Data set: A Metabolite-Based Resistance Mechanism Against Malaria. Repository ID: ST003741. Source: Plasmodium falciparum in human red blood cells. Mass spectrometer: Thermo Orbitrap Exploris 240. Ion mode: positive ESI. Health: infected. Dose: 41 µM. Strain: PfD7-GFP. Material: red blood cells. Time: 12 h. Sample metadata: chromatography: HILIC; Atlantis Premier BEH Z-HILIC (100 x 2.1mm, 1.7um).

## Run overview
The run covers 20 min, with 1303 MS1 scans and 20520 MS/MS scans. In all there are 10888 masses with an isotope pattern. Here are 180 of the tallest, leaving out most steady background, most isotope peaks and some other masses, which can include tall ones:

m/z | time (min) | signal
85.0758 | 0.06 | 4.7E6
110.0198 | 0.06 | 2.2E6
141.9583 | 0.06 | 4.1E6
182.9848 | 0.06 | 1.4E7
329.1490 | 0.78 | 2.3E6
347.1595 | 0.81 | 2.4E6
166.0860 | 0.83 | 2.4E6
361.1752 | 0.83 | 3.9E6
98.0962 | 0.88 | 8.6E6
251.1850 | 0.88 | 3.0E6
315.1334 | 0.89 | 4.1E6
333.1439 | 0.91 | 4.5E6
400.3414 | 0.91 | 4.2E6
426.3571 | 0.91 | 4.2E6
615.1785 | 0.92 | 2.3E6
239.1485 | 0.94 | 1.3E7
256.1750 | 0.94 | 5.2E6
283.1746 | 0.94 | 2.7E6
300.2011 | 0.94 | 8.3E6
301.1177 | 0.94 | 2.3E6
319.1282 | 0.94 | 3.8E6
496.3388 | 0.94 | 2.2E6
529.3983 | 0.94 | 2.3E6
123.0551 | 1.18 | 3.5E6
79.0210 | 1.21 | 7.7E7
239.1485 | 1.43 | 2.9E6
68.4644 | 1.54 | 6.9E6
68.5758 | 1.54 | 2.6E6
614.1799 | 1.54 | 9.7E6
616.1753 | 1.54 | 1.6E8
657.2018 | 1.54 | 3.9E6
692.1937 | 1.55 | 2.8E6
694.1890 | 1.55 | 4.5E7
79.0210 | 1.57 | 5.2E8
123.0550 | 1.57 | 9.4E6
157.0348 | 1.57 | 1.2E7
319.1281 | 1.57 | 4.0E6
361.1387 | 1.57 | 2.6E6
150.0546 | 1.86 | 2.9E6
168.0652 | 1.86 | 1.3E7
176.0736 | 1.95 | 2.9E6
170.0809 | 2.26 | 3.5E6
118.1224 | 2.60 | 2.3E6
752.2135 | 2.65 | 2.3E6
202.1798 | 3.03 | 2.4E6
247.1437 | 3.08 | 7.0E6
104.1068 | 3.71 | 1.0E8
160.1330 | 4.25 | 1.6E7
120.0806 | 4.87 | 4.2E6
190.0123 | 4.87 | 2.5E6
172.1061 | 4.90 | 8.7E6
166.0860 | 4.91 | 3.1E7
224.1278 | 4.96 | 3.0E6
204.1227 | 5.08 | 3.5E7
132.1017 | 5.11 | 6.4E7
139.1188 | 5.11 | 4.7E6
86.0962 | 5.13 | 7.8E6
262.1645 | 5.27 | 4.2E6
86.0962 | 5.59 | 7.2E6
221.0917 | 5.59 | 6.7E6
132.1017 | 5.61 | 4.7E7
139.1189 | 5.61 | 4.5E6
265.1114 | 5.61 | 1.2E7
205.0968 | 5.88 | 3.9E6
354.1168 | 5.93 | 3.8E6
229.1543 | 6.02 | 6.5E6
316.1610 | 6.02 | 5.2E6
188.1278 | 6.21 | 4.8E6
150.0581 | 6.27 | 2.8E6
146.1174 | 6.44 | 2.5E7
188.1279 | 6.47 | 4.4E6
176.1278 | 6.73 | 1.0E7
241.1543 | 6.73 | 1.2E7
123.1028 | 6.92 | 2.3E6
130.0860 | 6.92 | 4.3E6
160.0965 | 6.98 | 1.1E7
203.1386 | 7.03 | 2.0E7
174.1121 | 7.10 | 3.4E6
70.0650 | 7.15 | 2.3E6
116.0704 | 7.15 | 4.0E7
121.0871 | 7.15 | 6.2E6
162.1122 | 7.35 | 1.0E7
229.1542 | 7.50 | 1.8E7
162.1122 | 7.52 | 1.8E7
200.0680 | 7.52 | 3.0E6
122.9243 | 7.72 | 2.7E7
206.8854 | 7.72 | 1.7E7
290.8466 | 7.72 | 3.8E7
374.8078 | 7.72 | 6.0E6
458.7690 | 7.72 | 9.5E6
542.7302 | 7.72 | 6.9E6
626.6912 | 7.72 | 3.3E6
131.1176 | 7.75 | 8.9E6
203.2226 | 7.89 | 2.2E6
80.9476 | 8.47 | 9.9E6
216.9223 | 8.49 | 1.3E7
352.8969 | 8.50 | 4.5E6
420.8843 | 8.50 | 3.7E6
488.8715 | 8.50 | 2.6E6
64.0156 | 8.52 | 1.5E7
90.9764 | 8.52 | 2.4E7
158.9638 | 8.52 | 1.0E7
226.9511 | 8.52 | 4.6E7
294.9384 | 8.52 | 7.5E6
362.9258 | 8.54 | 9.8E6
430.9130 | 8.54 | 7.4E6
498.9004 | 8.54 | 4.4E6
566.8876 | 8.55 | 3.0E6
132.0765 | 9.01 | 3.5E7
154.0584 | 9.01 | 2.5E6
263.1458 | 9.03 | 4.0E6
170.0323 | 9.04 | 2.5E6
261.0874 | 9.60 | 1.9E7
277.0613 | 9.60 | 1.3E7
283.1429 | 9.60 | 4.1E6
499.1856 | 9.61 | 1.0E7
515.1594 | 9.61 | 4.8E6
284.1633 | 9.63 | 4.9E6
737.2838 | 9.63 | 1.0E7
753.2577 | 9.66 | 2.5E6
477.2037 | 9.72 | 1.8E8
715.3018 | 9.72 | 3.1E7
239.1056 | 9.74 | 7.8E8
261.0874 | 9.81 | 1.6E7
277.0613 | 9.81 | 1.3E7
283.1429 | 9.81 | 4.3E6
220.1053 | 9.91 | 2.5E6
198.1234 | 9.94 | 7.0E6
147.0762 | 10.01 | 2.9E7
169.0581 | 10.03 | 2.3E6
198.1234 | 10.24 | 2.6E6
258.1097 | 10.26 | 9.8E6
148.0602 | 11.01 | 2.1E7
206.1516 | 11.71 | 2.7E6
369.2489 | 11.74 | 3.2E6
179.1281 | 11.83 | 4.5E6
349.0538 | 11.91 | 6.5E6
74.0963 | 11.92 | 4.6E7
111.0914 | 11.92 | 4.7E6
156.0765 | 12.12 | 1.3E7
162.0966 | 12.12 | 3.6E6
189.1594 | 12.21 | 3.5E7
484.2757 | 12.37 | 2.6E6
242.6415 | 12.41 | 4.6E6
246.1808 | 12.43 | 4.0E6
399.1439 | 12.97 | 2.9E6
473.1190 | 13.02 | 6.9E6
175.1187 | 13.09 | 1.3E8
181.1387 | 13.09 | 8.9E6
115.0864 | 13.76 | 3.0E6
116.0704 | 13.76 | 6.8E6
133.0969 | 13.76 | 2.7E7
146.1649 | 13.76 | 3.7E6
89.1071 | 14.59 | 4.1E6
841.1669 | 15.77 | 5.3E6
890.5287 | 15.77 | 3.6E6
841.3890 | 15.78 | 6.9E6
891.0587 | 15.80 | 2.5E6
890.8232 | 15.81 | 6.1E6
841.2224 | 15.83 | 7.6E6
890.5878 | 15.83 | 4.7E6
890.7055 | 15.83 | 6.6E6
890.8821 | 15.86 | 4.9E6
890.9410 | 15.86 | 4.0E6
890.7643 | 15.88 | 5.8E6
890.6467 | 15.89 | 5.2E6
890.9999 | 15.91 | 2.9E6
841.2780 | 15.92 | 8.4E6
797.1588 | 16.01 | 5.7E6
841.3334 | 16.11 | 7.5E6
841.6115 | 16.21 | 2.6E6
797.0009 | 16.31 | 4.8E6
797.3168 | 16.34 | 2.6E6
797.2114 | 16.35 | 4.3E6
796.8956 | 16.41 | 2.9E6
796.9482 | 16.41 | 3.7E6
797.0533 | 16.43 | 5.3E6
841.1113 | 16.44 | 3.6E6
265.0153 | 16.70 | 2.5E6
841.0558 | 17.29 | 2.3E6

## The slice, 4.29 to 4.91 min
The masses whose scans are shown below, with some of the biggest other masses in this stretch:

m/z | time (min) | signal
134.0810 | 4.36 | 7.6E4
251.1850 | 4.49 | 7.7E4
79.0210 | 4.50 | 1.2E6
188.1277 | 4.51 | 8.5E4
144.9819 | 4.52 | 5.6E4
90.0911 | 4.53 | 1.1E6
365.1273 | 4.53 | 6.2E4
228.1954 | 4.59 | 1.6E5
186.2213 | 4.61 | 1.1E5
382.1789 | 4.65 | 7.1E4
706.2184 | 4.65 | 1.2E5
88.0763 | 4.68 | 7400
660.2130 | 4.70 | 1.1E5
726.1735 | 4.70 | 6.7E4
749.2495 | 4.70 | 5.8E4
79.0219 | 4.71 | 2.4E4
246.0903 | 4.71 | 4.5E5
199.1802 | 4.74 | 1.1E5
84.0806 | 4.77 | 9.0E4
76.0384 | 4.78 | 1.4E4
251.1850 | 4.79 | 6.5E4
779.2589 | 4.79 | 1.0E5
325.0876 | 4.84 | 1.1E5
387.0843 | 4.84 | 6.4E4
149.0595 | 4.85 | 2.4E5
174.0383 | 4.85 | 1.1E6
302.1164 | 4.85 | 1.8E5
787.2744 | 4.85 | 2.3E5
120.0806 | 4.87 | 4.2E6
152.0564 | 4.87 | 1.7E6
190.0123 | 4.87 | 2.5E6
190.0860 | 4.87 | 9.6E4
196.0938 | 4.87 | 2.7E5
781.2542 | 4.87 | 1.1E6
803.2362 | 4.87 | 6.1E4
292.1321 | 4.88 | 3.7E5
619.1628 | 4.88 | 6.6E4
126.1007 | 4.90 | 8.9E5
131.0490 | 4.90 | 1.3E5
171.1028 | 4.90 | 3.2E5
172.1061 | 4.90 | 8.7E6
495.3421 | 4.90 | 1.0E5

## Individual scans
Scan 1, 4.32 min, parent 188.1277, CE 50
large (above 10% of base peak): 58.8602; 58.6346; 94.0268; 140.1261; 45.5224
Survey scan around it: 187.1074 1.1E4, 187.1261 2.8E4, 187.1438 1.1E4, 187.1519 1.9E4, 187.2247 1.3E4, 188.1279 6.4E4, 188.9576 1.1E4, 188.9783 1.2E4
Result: Tentative composition C9H18NO3+. This scan alone may not settle the call. Some main peaks are unassigned, so the spectrum may be mixed.

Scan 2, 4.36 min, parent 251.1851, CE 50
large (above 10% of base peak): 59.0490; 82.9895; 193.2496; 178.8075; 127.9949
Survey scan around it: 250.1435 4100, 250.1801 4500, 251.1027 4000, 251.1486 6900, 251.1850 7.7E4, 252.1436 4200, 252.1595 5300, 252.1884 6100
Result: Tentative composition C12H27O5+. This scan alone may not settle the call. Some main peaks are unassigned, so the spectrum may be mixed.

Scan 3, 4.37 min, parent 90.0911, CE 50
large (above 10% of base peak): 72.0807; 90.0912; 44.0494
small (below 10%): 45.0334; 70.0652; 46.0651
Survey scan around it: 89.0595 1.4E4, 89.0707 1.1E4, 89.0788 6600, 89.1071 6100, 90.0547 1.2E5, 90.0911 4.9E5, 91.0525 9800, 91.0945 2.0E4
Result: Likely formula C4H11NO ([M+H]+, ion C4H12NO+). Class: Organonitrogen compounds.
Ranked candidates for C4H11NO [M+H]+: 2-(ethylamino)ethanol, CCNCCO (27%) | Dimethylethanolamine, CN(C)CCO (27%) | not listed (46%)
Peaks: 44.0494 C2H6N+ | 45.0334 C2H5O+ | 46.0651 C2H8N+ | 72.0807 C4H10N+ | 90.0912 precursor

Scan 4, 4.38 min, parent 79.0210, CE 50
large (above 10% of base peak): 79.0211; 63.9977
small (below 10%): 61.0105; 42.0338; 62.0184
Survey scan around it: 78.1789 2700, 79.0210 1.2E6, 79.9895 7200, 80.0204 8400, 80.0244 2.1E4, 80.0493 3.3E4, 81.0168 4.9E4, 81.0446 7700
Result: Likely Dimethyl sulfoxide, C[S+](C)[O-] (C2H6OS, [M+H]+).
Ranked candidates for C2H6OS [M+H]+: Dimethyl sulfoxide, C[S+](C)[O-] (89%) | not listed (11%)
Peaks: 61.0105 C2H5S+ | 79.0211 precursor

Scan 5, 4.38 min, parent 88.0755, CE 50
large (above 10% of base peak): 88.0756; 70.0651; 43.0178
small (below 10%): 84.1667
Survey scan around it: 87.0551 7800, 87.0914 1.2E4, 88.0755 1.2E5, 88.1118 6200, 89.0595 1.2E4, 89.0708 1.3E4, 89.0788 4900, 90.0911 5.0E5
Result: Likely formula C4H9NO ([M+H]+, ion C4H10NO+).
Ranked candidates for C4H9NO [M+H]+: Dimethylacetamide, CC(=O)N(C)C (12%) | 3-aminobutan-2-one, CC(=O)C(C)N (7%) | pyrrolidin-3-ol, OC1CCNC1 (4%) | 2-(1-Aziridinyl)ethanol, OCCN1CC1 (3%) | not listed (74%)
Peaks: 43.0178 C2H3O+ | 70.0651 C4H8N+ | 88.0756 precursor

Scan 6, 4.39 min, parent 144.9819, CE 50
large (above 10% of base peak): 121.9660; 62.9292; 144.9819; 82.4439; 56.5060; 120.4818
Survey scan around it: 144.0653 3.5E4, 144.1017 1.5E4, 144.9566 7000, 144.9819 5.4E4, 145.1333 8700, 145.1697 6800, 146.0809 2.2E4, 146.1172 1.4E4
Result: Reads as inorganic or metal-containing ion.

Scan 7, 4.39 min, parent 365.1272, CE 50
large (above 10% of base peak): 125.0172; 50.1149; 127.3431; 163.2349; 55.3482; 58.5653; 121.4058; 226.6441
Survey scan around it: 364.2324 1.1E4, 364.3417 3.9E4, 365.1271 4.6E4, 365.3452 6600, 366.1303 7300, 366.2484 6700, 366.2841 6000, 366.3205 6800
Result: The ion is C16H21N4O4S+. This scan alone may not settle the call. Some main peaks are unassigned, so the spectrum may be mixed.

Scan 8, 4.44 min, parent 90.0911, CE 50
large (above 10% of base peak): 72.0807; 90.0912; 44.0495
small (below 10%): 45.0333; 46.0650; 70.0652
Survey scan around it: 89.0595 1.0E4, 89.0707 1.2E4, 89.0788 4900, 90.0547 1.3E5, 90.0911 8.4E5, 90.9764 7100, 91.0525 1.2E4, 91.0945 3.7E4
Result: Likely formula C4H11NO ([M+H]+, ion C4H12NO+). Class: Organonitrogen compounds.
Ranked candidates for C4H11NO [M+H]+: 2-(ethylamino)ethanol, CCNCCO (27%) | Dimethylethanolamine, CN(C)CCO (27%) | not listed (46%)
Peaks: 44.0495 C2H6N+ | 45.0333 C2H5O+ | 46.0650 C2H8N+ | 72.0807 C4H10N+ | 90.0912 precursor

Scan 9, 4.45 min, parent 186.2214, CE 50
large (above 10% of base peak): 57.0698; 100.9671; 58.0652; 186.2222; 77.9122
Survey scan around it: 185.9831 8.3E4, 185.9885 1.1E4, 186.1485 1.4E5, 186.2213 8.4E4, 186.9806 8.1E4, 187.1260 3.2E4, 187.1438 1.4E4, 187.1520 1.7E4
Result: The ion is C12H28N+.
Peaks: 57.0698 C4H9+ | 58.0652 C3H8N+ | 186.2222 precursor

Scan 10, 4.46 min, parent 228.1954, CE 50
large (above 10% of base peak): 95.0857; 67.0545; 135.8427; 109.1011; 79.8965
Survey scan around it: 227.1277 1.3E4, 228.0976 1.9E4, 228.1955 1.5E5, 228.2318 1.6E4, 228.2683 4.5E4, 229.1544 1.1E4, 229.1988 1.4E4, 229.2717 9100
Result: The ion is C13H26NO2+.
Peaks: 67.0545 C5H7+ | 95.0857 C7H11+ | 109.1011 C8H13+

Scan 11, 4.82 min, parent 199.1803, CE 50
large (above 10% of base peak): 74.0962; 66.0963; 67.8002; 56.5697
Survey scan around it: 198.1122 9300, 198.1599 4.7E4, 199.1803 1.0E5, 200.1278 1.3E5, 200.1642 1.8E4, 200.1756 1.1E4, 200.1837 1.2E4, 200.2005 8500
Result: Likely formula C11H22N2O ([M+H]+, ion C11H23N2O+). This scan alone may not settle the call.
Ranked candidates for C11H22N2O [M+H]+: 3-cyclohexyl-1,1-diethylurea, CCN(CC)C(=O)NC1CCCCC1 (35%) | not listed (65%)
Peaks: 74.0962 C4H12N+

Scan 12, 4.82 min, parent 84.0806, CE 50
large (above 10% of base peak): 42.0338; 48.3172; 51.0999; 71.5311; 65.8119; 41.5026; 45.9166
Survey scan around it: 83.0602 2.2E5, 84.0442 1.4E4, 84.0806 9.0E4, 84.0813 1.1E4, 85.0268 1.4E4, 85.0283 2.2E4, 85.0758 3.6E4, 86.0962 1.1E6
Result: The ion is C5H10N+. This scan alone may not settle the call. Some main peaks are unassigned, so the spectrum may be mixed.

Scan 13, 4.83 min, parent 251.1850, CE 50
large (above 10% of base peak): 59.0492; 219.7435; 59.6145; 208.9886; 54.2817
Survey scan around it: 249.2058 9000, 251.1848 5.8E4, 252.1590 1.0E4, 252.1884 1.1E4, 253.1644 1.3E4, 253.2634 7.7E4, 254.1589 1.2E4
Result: Tentative composition C12H27O5+. This scan alone may not settle the call. Some main peaks are unassigned, so the spectrum may be mixed.

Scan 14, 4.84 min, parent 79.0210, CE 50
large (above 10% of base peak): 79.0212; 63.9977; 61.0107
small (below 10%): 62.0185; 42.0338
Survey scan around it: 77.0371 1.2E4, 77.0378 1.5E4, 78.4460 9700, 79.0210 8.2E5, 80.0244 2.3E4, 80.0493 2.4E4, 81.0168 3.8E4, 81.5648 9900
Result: [M+H]+ of C2H6OS: Dimethyl sulfoxide, C[S+](C)[O-].
Ranked candidates for C2H6OS [M+H]+: Dimethyl sulfoxide, C[S+](C)[O-] (90%) | not listed (10%)
Peaks: 61.0107 C2H5S+ | 79.0212 precursor

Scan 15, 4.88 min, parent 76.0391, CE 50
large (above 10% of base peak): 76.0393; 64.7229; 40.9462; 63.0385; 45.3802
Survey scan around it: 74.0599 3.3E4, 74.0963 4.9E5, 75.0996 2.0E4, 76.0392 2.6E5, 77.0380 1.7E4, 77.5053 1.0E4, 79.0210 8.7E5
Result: The ion is C2H6NO2+. This scan alone may not settle the call. Some main peaks are unassigned, so the spectrum may be mixed.

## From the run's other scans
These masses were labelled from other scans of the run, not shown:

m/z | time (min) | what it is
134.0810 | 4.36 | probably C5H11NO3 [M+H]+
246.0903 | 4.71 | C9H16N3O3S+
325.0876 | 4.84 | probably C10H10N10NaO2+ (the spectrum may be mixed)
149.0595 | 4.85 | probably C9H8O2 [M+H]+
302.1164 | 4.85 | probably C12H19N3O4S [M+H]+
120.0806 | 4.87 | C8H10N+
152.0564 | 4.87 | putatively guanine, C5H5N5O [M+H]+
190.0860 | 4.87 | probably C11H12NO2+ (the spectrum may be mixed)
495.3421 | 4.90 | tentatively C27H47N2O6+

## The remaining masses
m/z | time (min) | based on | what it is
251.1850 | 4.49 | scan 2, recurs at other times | tentatively C12H27O5+ (the spectrum may be mixed) (perhaps background, or a peak's tail)
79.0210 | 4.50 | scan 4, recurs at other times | likely Dimethyl sulfoxide, C2H6OS [M+H]+, usually a lab contaminant (perhaps background, or a peak's tail)
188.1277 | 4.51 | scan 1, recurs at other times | tentatively C9H18NO3+ (the spectrum may be mixed) (perhaps background, or a peak's tail)
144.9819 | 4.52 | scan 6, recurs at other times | probably an inorganic or metal-containing ion (perhaps background, or a peak's tail)
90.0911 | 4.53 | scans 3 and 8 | probably C4H11NO [M+H]+
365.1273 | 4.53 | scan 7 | probably C16H21N4O4S+ (the spectrum may be mixed)
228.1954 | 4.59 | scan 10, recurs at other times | C13H26NO2+ (perhaps background, or a peak's tail)
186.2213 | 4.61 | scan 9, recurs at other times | C12H28N+ (perhaps background, or a peak's tail)
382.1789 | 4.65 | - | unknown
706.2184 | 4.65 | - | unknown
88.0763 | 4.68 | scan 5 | probably C4H9NO [M+H]+
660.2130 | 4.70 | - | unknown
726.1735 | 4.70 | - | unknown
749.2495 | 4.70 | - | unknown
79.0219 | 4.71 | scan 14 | Dimethyl sulfoxide, C2H6OS [M+H]+, usually a lab contaminant
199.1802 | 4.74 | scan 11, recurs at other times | probably C11H22N2O [M+H]+ (perhaps background, or a peak's tail)
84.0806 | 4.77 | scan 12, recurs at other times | probably C5H10N+ (the spectrum may be mixed) (perhaps background, or a peak's tail)
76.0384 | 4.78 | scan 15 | probably C2H6NO2+ (the spectrum may be mixed)
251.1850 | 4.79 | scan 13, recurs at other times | tentatively C12H27O5+ (the spectrum may be mixed) (perhaps background, or a peak's tail)
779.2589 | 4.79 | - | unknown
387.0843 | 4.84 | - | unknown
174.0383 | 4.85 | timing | probably [M+Na]+ of the molecule that gives 152.0564 (putatively guanine)
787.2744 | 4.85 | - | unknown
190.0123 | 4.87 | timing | probably [M+K]+ of the molecule that gives 152.0564 (putatively guanine)
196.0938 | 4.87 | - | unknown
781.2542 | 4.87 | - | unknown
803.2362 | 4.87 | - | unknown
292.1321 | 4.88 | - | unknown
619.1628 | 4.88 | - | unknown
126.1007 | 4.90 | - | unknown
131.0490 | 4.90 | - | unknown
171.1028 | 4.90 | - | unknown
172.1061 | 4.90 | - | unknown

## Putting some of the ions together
- At 4.87 min, 3 masses probably come from one molecule, putatively guanine (C5H5N5O): 152.0564 [M+H]+, 174.0383 [M+Na]+ and 190.0123 [M+K]+.